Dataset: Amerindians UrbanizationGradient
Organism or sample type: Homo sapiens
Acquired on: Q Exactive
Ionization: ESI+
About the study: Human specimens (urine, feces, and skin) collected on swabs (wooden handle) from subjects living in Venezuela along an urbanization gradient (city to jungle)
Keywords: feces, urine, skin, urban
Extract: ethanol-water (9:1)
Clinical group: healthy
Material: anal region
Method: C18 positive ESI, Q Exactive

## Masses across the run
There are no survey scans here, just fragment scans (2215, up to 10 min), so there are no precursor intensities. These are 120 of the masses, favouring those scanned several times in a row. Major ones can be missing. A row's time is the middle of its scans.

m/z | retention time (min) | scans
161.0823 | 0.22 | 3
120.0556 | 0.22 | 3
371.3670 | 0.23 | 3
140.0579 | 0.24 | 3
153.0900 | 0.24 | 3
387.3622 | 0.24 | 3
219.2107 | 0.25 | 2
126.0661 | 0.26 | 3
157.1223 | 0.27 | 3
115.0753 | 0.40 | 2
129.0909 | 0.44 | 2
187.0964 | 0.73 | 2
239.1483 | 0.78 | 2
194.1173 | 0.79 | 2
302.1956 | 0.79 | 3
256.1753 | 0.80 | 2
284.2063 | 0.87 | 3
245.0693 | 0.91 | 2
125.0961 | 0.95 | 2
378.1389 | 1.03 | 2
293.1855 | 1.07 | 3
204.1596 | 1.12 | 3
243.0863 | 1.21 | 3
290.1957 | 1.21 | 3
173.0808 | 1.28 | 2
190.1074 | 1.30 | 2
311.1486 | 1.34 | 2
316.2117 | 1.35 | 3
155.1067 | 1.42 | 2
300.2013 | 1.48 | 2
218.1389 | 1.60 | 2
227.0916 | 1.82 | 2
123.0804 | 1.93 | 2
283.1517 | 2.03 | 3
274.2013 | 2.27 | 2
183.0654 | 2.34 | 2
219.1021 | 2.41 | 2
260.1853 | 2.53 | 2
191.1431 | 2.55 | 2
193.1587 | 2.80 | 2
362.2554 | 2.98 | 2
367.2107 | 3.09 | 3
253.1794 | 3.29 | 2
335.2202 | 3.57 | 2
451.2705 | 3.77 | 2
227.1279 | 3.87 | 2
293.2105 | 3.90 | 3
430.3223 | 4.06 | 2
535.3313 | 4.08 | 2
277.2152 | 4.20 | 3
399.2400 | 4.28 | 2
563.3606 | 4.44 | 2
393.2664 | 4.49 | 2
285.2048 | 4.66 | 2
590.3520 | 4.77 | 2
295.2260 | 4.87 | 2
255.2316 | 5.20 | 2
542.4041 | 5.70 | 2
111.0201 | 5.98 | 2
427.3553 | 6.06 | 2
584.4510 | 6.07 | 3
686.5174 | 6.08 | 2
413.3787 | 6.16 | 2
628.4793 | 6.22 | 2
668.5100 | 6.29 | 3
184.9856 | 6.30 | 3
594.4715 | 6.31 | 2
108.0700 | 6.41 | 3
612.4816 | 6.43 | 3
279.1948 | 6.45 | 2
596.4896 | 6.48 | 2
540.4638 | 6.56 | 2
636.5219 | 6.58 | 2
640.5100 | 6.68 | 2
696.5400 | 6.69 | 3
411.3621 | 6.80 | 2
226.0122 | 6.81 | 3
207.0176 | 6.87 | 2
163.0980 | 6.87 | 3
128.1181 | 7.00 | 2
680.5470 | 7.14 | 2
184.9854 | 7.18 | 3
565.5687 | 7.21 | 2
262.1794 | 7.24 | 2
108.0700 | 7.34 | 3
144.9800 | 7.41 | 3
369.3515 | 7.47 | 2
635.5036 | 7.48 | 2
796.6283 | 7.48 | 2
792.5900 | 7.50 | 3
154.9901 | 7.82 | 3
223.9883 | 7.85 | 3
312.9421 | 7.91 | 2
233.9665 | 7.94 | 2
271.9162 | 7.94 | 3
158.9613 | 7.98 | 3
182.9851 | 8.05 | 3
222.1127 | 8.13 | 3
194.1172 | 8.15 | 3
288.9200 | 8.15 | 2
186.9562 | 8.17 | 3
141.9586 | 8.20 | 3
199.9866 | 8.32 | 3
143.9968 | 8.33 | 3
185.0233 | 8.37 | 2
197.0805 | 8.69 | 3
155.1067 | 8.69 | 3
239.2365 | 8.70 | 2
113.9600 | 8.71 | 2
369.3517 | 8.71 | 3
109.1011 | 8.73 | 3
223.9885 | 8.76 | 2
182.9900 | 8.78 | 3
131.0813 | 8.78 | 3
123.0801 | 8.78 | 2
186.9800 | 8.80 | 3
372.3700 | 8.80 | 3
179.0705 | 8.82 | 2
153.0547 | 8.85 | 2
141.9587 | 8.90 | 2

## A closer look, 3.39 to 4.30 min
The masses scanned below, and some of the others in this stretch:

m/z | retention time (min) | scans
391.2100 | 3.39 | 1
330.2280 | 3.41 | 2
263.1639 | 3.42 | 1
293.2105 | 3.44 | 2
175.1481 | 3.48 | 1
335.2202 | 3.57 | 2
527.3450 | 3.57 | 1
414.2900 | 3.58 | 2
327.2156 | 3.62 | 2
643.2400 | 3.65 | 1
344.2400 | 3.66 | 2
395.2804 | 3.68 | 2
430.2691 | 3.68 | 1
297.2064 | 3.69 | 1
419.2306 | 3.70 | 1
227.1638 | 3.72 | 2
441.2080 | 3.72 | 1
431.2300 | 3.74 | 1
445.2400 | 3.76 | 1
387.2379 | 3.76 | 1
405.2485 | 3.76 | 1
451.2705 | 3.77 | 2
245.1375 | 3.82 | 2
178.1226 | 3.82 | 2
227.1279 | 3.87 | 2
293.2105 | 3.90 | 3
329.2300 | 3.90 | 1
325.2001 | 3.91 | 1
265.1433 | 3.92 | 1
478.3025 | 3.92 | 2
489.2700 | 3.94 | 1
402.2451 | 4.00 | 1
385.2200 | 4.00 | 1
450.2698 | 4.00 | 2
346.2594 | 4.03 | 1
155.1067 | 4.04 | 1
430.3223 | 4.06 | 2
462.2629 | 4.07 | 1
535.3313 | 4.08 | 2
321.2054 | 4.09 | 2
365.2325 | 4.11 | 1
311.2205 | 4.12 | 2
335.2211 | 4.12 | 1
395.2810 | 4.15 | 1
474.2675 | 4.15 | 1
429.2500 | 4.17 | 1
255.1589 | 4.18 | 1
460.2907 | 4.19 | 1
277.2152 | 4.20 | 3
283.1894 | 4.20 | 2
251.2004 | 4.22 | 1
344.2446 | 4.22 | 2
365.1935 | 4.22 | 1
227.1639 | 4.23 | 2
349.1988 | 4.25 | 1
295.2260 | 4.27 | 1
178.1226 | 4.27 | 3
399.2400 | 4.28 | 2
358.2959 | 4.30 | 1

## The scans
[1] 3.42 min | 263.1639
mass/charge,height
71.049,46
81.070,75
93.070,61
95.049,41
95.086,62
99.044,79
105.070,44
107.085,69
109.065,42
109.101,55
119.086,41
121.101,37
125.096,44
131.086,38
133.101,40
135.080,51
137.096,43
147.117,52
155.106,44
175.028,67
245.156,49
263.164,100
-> Ion formula C16H23O3+; adduct and structure open. (p = 1.00).
Annotated peaks:
71.049 = C4H7O+
81.070 = C6H9+
93.070 = C7H9+
95.049 = C6H7O+
95.086 = C7H11+
99.044 = C5H7O2+
105.070 = C8H9+
107.085 = C8H11+
109.065 = C7H9O+
109.101 = C8H13+
119.086 = C9H11+
131.086 = C10H11+
135.080 = C9H11O+
137.096 = C9H13O+
147.117 = C11H15+
155.106 = C9H15O2+
263.164 = precursor

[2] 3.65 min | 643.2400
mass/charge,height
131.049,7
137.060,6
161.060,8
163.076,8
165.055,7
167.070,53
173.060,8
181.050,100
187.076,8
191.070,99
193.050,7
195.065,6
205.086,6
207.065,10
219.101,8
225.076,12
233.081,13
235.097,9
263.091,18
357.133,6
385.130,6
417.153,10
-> [M+H]+ of HDPP-syringaresinol (C33H38O13); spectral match. COc1cc(C(=O)C(CO)Oc2c(OC)cc(C3OCC4C(c5cc(OC)c(O)c(OC)c5)OCC34)cc2OC)cc(OC)c1O Isomers are not excluded.
Annotated peaks:
131.049 = C9H7O+
137.060 = C8H9O2+
161.060 = C10H9O2+
163.076 = C10H11O2+
165.055 = C9H9O3+
167.070 = C9H11O3+
173.060 = C11H9O2+
181.050 = C9H9O4+
187.076 = C12H11O2+
191.070 = C11H11O3+
195.065 = C10H11O4+
205.086 = C12H13O3+
207.065 = C11H11O4+
219.101 = C13H15O3+
225.076 = C11H13O5+
233.081 = C13H13O4+
235.097 = C13H15O4+
263.091 = C14H15O5+
357.133 = C20H21O6+
385.130 = C21H21O7+
417.153 = C22H25O8+

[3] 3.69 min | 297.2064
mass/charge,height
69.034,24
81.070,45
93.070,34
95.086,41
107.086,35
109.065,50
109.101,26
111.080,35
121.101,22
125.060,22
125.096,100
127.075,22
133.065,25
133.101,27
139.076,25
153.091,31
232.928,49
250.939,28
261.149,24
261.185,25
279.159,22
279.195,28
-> Tentative composition C17H29O4+. (p = 0.56).
Annotated peaks:
69.034 = C4H5O+
81.070 = C6H9+
93.070 = C7H9+
95.086 = C7H11+
107.086 = C8H11+
109.065 = C7H9O+
109.101 = C8H13+
111.080 = C7H11O+
125.060 = C7H9O2+
127.075 = C7H11O2+
133.065 = C9H9O+
139.076 = C8H11O2+
153.091 = C9H13O2+
261.185 = C17H25O2+ (2 H2O lost)
279.195 = C17H27O3+ (H2O lost)

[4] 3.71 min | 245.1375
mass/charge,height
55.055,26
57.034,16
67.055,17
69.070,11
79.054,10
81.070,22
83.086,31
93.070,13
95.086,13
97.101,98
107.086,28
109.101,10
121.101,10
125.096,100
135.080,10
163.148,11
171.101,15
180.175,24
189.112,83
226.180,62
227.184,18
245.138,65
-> Tentative composition C12H21O5+. (p = 0.67).
Annotated peaks:
55.055 = C4H7+
57.034 = C3H5O+
67.055 = C5H7+
69.070 = C5H9+
79.054 = C6H7+
81.070 = C6H9+
83.086 = C6H11+
93.070 = C7H9+
95.086 = C7H11+
97.101 = C7H13+
107.086 = C8H11+
109.101 = C8H13+
135.080 = C9H11O+
171.101 = C9H15O3+ (C3H6O2 lost)
189.112 = C9H17O4+ (C3H4O lost)
245.138 = precursor

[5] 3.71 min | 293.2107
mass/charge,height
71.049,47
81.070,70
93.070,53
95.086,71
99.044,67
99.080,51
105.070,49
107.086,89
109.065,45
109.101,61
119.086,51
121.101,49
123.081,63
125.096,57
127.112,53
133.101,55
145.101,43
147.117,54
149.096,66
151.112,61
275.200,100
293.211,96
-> Ion formula C18H29O3+; adduct and structure open. (p = 1.00).
Annotated peaks:
71.049 = C4H7O+
81.070 = C6H9+
93.070 = C7H9+
95.086 = C7H11+
99.044 = C5H7O2+
99.080 = C6H11O+
105.070 = C8H9+
107.086 = C8H11+
109.065 = C7H9O+
109.101 = C8H13+
119.086 = C9H11+
127.112 = C8H15O+
145.101 = C11H13+
147.117 = C11H15+
149.096 = C10H13O+
151.112 = C10H15O+
275.200 = C18H27O2+ (H2O lost)
293.211 = precursor

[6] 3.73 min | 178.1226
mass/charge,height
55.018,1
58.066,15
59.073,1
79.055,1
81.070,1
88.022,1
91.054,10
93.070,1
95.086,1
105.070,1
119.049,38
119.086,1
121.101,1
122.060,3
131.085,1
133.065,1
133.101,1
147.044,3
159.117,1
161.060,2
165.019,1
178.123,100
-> Ion formula C11H16NO+; adduct and structure open. (p = 1.00).
Chance of each structure for C11H16NO [M]+:
(2-formylphenyl)methyl-trimethylazanium, C[N+](C)(C)Cc1ccccc1C=O: 0.16
trimethyl(phenacyl)azanium, C[N+](C)(C)CC(=O)c1ccccc1: 0.09
(3-formylphenyl)methyl-trimethylazanium, C[N+](C)(C)Cc1cccc(C=O)c1: 0.06
something else: 0.69
Annotated peaks:
58.066 = C3H8N+
91.054 = C7H7+ (C4H9NO lost)
119.049 = C8H7O+ (C3H9N lost)
122.060 = C7H8NO+ (C4H8 lost)
178.123 = precursor

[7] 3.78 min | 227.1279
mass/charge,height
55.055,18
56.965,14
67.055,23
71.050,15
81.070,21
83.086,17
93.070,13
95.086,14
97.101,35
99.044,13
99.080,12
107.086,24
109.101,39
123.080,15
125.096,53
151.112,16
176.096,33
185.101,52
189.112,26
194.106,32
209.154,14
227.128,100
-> Ion formula C12H19O4+; adduct and structure open. May be an in-source fragment. (p = 0.99).
Annotated peaks:
55.055 = C4H7+
67.055 = C5H7+
71.050 = C4H7O+
81.070 = C6H9+
83.086 = C6H11+
93.070 = C7H9+
95.086 = C7H11+
97.101 = C7H13+
99.044 = C5H7O2+
99.080 = C6H11O+
107.086 = C8H11+
109.101 = C8H13+
151.112 = C10H15O+ (C2H4O3 lost)
189.112 = C9H17O4+ (C3H2 lost)
227.128 = precursor

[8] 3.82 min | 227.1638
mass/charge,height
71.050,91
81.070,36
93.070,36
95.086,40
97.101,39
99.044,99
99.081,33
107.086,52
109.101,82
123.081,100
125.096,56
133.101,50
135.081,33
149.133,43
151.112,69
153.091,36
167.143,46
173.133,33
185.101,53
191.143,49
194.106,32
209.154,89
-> Ion formula C13H23O3+; adduct and structure open. (p = 1.00).
Annotated peaks:
71.050 = C4H7O+
81.070 = C6H9+
93.070 = C7H9+
95.086 = C7H11+
97.101 = C7H13+
99.044 = C5H7O2+
99.081 = C6H11O+
107.086 = C8H11+
109.101 = C8H13+
149.133 = C11H17+ (C2H6O3 lost)
151.112 = C10H15O+ (C3H8O2 lost)
153.091 = C9H13O2+ (C4H10O lost)
167.143 = C11H19O+ (C2H4O2 lost)
173.133 = C13H17+ (3 H2O lost)
191.143 = C13H19O+ (2 H2O lost)
209.154 = C13H21O2+ (H2O lost)

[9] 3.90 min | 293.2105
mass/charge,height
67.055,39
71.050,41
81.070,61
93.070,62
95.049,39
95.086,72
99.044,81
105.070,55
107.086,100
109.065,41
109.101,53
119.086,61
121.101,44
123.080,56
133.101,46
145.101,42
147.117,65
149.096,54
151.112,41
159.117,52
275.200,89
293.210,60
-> Ion formula C18H29O3+; adduct and structure open. (p = 1.00).
Annotated peaks:
67.055 = C5H7+
71.050 = C4H7O+
81.070 = C6H9+
93.070 = C7H9+
95.049 = C6H7O+
95.086 = C7H11+
99.044 = C5H7O2+
105.070 = C8H9+
107.086 = C8H11+
109.065 = C7H9O+
109.101 = C8H13+
119.086 = C9H11+
145.101 = C11H13+
147.117 = C11H15+
149.096 = C10H13O+
151.112 = C10H15O+
159.117 = C12H15+
275.200 = C18H27O2+ (H2O lost)
293.210 = precursor

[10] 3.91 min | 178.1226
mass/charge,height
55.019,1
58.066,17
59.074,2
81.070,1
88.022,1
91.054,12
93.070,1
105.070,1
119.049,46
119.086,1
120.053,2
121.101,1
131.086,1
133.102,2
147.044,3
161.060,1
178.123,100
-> Ion formula C11H16NO+; adduct and structure open. (p = 1.00).
Chance of each structure for C11H16NO [M]+:
(2-formylphenyl)methyl-trimethylazanium, C[N+](C)(C)Cc1ccccc1C=O: 0.16
trimethyl(phenacyl)azanium, C[N+](C)(C)CC(=O)c1ccccc1: 0.09
(3-formylphenyl)methyl-trimethylazanium, C[N+](C)(C)Cc1cccc(C=O)c1: 0.06
something else: 0.69
Annotated peaks:
58.066 = C3H8N+
91.054 = C7H7+ (C4H9NO lost)
119.049 = C8H7O+ (C3H9N lost)
178.123 = precursor

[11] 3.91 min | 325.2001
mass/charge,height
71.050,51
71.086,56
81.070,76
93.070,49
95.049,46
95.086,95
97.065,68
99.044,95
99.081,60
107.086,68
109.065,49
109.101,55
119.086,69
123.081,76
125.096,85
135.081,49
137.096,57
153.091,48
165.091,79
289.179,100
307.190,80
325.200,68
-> Ion formula C18H29O5+; adduct and structure open. (p = 1.00).
Annotated peaks:
71.050 = C4H7O+
71.086 = C5H11+
81.070 = C6H9+
93.070 = C7H9+
95.049 = C6H7O+
95.086 = C7H11+
97.065 = C6H9O+
99.044 = C5H7O2+
99.081 = C6H11O+
107.086 = C8H11+
109.065 = C7H9O+
109.101 = C8H13+
119.086 = C9H11+
135.081 = C9H11O+
137.096 = C9H13O+
153.091 = C9H13O2+
165.091 = C10H13O2+
289.179 = C18H25O3+ (2 H2O lost)
307.190 = C18H27O4+ (H2O lost)
325.200 = precursor

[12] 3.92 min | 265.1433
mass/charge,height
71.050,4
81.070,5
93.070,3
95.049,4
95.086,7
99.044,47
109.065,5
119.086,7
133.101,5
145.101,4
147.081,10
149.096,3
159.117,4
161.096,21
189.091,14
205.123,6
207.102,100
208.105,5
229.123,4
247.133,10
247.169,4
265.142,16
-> Ion formula C15H21O4+; adduct and structure open. (p = 1.00).
Annotated peaks:
71.050 = C4H7O+
81.070 = C6H9+
95.086 = C7H11+
99.044 = C5H7O2+
109.065 = C7H9O+
119.086 = C9H11+
145.101 = C11H13+
147.081 = C10H11O+
161.096 = C11H13O+
189.091 = C12H13O2+ (C3H8O2 lost)
205.123 = C13H17O2+ (C2H4O2 lost)
207.102 = C12H15O3+ (C3H6O lost)
247.133 = C15H19O3+ (H2O lost)
265.142 = precursor

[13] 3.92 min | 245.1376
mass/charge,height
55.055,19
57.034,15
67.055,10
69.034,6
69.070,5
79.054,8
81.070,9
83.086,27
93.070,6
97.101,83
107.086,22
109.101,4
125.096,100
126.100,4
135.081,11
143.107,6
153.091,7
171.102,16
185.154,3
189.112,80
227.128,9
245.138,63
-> Ion formula C12H21O5+; adduct and structure open. (p = 1.00).
Annotated peaks:
55.055 = C4H7+
57.034 = C3H5O+
67.055 = C5H7+
69.034 = C4H5O+
69.070 = C5H9+
79.054 = C6H7+
81.070 = C6H9+
83.086 = C6H11+
93.070 = C7H9+
97.101 = C7H13+
107.086 = C8H11+
109.101 = C8H13+
135.081 = C9H11O+
143.107 = C8H15O2+
153.091 = C9H13O2+ (C3H8O3 lost)
171.102 = C9H15O3+ (C3H6O2 lost)
189.112 = C9H17O4+ (C3H4O lost)
227.128 = C12H19O4+ (H2O lost)
245.138 = precursor

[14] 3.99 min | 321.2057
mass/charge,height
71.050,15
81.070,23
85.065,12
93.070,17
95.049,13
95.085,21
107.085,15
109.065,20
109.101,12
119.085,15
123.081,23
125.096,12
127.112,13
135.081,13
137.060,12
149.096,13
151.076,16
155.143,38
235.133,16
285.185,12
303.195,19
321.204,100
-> Ion formula C19H29O4+; adduct and structure open. (p = 0.99).
Annotated peaks:
71.050 = C4H7O+
81.070 = C6H9+
85.065 = C5H9O+
93.070 = C7H9+
95.049 = C6H7O+
95.085 = C7H11+
107.085 = C8H11+
109.065 = C7H9O+
109.101 = C8H13+
119.085 = C9H11+
127.112 = C8H15O+
135.081 = C9H11O+
137.060 = C8H9O2+
149.096 = C10H13O+
151.076 = C9H11O2+
155.143 = C10H19O+
235.133 = C14H19O3+ (C5H10O lost)
285.185 = C19H25O2+ (2 H2O lost)
303.195 = C19H27O3+ (H2O lost)
321.204 = precursor

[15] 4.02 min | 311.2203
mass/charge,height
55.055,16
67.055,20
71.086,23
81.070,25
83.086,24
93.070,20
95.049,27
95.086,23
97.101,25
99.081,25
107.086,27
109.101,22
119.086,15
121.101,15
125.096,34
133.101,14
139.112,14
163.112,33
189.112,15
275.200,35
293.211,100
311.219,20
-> Ion formula C18H31O4+; adduct and structure open. (p = 1.00).
Annotated peaks:
55.055 = C4H7+
67.055 = C5H7+
71.086 = C5H11+
81.070 = C6H9+
83.086 = C6H11+
93.070 = C7H9+
95.049 = C6H7O+
95.086 = C7H11+
97.101 = C7H13+
99.081 = C6H11O+
107.086 = C8H11+
109.101 = C8H13+
119.086 = C9H11+
139.112 = C9H15O+
163.112 = C11H15O+
189.112 = C9H17O4+
275.200 = C18H27O2+ (2 H2O lost)
293.211 = C18H29O3+ (H2O lost)
311.219 = precursor

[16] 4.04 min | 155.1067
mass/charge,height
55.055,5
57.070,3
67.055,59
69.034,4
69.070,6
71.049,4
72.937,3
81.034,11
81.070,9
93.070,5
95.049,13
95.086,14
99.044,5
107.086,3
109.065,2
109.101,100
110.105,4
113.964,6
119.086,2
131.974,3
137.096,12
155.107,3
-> Ion formula C9H15O2+; adduct and structure open. (p = 1.00).
Annotated peaks:
55.055 = C4H7+
67.055 = C5H7+ (C4H8O2 lost)
69.034 = C4H5O+ (C5H10O lost)
69.070 = C5H9+ (C4H6O2 lost)
81.034 = C5H5O+ (C4H10O lost)
81.070 = C6H9+ (C3H6O2 lost)
93.070 = C7H9+ (C2H6O2 lost)
95.049 = C6H7O+ (C3H8O lost)
95.086 = C7H11+ (C2H4O2 lost)
99.044 = C5H7O2+ (C4H8 lost)
109.101 = C8H13+ (CH2O2 lost)
137.096 = C9H13O+ (H2O lost)
155.107 = precursor

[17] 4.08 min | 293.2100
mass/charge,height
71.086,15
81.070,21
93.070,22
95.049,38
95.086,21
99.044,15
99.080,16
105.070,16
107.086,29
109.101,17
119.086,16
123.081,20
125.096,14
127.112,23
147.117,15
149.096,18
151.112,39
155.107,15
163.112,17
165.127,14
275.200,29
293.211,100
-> Ion formula C18H29O3+; adduct and structure open. (p = 1.00). Likely class: Fatty Acyls.
Annotated peaks:
71.086 = C5H11+
81.070 = C6H9+
93.070 = C7H9+
95.049 = C6H7O+
95.086 = C7H11+
99.044 = C5H7O2+
99.080 = C6H11O+
105.070 = C8H9+
107.086 = C8H11+
109.101 = C8H13+
119.086 = C9H11+
127.112 = C8H15O+
147.117 = C11H15+
149.096 = C10H13O+
151.112 = C10H15O+
155.107 = C9H15O2+
163.112 = C11H15O+
165.127 = C11H17O+
275.200 = C18H27O2+ (H2O lost)
293.211 = precursor

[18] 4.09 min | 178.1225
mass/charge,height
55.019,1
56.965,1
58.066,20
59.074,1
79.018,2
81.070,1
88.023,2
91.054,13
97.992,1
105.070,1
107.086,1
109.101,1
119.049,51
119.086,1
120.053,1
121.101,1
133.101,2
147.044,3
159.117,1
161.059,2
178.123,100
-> Ion formula C11H16NO+; adduct and structure open. (p = 1.00).
Chance of each structure for C11H16NO [M]+:
(2-formylphenyl)methyl-trimethylazanium, C[N+](C)(C)Cc1ccccc1C=O: 0.16
trimethyl(phenacyl)azanium, C[N+](C)(C)CC(=O)c1ccccc1: 0.09
(3-formylphenyl)methyl-trimethylazanium, C[N+](C)(C)Cc1cccc(C=O)c1: 0.06
something else: 0.69
Annotated peaks:
58.066 = C3H8N+
91.054 = C7H7+ (C4H9NO lost)
119.049 = C8H7O+ (C3H9N lost)
178.123 = precursor

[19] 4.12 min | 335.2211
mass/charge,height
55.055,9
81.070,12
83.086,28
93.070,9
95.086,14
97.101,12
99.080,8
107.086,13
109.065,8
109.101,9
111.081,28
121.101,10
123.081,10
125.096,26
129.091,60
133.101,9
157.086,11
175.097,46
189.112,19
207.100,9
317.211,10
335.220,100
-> Tentative composition C20H31O4+. (p = 0.64).
Annotated peaks:
55.055 = C4H7+
81.070 = C6H9+
83.086 = C6H11+
93.070 = C7H9+
95.086 = C7H11+
97.101 = C7H13+
99.080 = C6H11O+
107.086 = C8H11+
109.065 = C7H9O+
109.101 = C8H13+
111.081 = C7H11O+
129.091 = C7H13O2+
157.086 = C8H13O3+
175.097 = C8H15O4+
189.112 = C9H17O4+
317.211 = C20H29O3+ (H2O lost)
335.220 = precursor

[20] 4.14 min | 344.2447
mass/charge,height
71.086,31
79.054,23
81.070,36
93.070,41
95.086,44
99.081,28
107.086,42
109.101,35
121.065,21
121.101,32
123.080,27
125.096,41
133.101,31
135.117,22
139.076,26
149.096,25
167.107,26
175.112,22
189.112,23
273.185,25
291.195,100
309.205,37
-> C18H34NO5+; most likely C18H30O5 as [M+NH4]+. No structure assigned. (p = 0.97).
Annotated peaks:
71.086 = C5H11+
79.054 = C6H7+
81.070 = C6H9+
93.070 = C7H9+
95.086 = C7H11+
99.081 = C6H11O+
107.086 = C8H11+
109.101 = C8H13+
121.065 = C8H9O+
135.117 = C10H15+
139.076 = C8H11O2+
149.096 = C10H13O+
167.107 = C10H15O2+
175.112 = C12H15O+
189.112 = C9H17O4+
273.185 = C18H25O2+
291.195 = C18H27O3+ (2 H2O + NH3 lost)
309.205 = C18H29O4+ (H2O + NH3 lost)

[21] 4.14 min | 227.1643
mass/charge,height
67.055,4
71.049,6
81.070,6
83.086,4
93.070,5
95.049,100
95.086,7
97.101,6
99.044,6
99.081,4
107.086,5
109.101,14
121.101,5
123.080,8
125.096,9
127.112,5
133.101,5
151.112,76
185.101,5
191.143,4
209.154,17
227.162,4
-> C13H23O3+; most likely C13H22O3 as [M+H]+. No structure assigned. (p = 0.93).
Chance of each structure for C13H22O3 [M+H]+:
tridecane-2,5,8-trione, CCCCCC(=O)CCC(=O)CCC(C)=O: 0.10
something else: 0.90
Annotated peaks:
67.055 = C5H7+
71.049 = C4H7O+
81.070 = C6H9+
83.086 = C6H11+
93.070 = C7H9+
95.049 = C6H7O+
95.086 = C7H11+
97.101 = C7H13+
99.044 = C5H7O2+
99.081 = C6H11O+
107.086 = C8H11+
109.101 = C8H13+
127.112 = C8H15O+
151.112 = C10H15O+ (C3H8O2 lost)
191.143 = C13H19O+ (2 H2O lost)
209.154 = C13H21O2+ (H2O lost)
227.162 = precursor

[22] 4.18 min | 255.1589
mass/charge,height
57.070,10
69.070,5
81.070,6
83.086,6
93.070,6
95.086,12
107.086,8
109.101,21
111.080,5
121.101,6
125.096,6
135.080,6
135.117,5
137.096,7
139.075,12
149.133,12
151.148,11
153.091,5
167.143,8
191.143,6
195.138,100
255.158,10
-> Ion formula C14H23O4+; adduct and structure open. (p = 0.99).
Annotated peaks:
57.070 = C4H9+
69.070 = C5H9+
81.070 = C6H9+
83.086 = C6H11+
93.070 = C7H9+
95.086 = C7H11+
107.086 = C8H11+
109.101 = C8H13+
111.080 = C7H11O+
135.080 = C9H11O+
135.117 = C10H15+
137.096 = C9H13O+
139.075 = C8H11O2+
149.133 = C11H17+
151.148 = C11H19+
153.091 = C9H13O2+
167.143 = C11H19O+ (C3H4O3 lost)
191.143 = C13H19O+ (CH2O2 + H2O lost)
195.138 = C12H19O2+ (C2H4O2 lost)
255.158 = precursor

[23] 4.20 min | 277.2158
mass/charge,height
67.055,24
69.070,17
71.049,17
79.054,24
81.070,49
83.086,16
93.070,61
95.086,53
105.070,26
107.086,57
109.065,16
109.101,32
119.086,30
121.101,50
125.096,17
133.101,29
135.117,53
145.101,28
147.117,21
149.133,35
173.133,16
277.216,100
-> Ion formula C18H29O2+; adduct and structure open. (p = 1.00).
Annotated peaks:
67.055 = C5H7+
69.070 = C5H9+
71.049 = C4H7O+
79.054 = C6H7+
81.070 = C6H9+
83.086 = C6H11+
93.070 = C7H9+
95.086 = C7H11+
105.070 = C8H9+
107.086 = C8H11+
109.065 = C7H9O+
109.101 = C8H13+
119.086 = C9H11+
135.117 = C10H15+
145.101 = C11H13+
147.117 = C11H15+
149.133 = C11H17+
173.133 = C13H17+
277.216 = precursor

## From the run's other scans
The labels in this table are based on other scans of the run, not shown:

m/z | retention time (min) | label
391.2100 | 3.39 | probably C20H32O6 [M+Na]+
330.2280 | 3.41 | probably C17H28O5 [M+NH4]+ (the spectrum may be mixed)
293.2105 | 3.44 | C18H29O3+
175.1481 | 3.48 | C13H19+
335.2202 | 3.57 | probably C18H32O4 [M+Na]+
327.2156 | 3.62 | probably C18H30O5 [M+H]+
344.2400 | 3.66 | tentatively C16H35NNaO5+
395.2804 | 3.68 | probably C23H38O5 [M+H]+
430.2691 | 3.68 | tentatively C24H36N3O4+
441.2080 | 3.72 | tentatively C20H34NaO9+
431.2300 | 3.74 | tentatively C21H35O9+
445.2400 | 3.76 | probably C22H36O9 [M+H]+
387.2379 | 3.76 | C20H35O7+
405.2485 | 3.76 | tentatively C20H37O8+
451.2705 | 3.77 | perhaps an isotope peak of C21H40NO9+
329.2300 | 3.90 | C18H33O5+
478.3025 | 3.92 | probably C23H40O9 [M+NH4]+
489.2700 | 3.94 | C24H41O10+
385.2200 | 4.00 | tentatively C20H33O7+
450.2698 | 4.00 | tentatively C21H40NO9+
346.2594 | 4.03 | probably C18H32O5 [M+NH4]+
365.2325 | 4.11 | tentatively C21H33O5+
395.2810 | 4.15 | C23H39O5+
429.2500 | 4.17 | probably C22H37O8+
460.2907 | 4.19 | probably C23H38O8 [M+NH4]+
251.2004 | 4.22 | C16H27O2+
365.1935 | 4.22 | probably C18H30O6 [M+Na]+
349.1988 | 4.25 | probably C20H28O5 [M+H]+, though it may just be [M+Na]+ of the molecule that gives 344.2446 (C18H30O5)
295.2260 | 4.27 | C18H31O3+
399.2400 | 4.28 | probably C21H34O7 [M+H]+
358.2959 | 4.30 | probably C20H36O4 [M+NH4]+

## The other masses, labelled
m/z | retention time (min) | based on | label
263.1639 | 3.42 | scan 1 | C16H23O3+
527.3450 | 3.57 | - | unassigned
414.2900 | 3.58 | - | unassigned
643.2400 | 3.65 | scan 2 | putatively HDPP-syringaresinol, C33H38O13 [M+H]+
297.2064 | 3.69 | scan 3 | tentatively C17H29O4+
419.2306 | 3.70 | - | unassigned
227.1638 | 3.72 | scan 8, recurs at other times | C13H23O3+ (perhaps background, or a peak's tail)
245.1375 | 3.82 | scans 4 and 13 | tentatively C12H21O5+
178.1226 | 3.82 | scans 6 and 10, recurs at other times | C11H16NO+ (perhaps background, or a peak's tail)
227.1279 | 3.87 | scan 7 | C12H19O4+
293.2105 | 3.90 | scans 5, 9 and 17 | C18H29O3+
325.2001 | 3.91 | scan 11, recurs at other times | C18H29O5+ (perhaps background, or a peak's tail)
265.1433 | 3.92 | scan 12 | C15H21O4+
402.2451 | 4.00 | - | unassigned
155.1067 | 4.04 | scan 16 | C9H15O2+
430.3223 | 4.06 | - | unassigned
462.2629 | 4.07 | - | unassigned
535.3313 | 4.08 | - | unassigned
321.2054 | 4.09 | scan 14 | C19H29O4+
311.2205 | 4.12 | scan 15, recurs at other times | C18H31O4+ (perhaps background, or a peak's tail)
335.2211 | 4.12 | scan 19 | tentatively C20H31O4+
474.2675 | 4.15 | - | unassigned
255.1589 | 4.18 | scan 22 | C14H23O4+
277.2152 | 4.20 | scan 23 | C18H29O2+
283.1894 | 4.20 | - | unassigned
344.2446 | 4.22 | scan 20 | probably C18H30O5 [M+NH4]+
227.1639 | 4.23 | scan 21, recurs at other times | probably C13H22O3 [M+H]+ (perhaps background, or a peak's tail)
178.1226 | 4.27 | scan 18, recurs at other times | C11H16NO+ (perhaps background, or a peak's tail)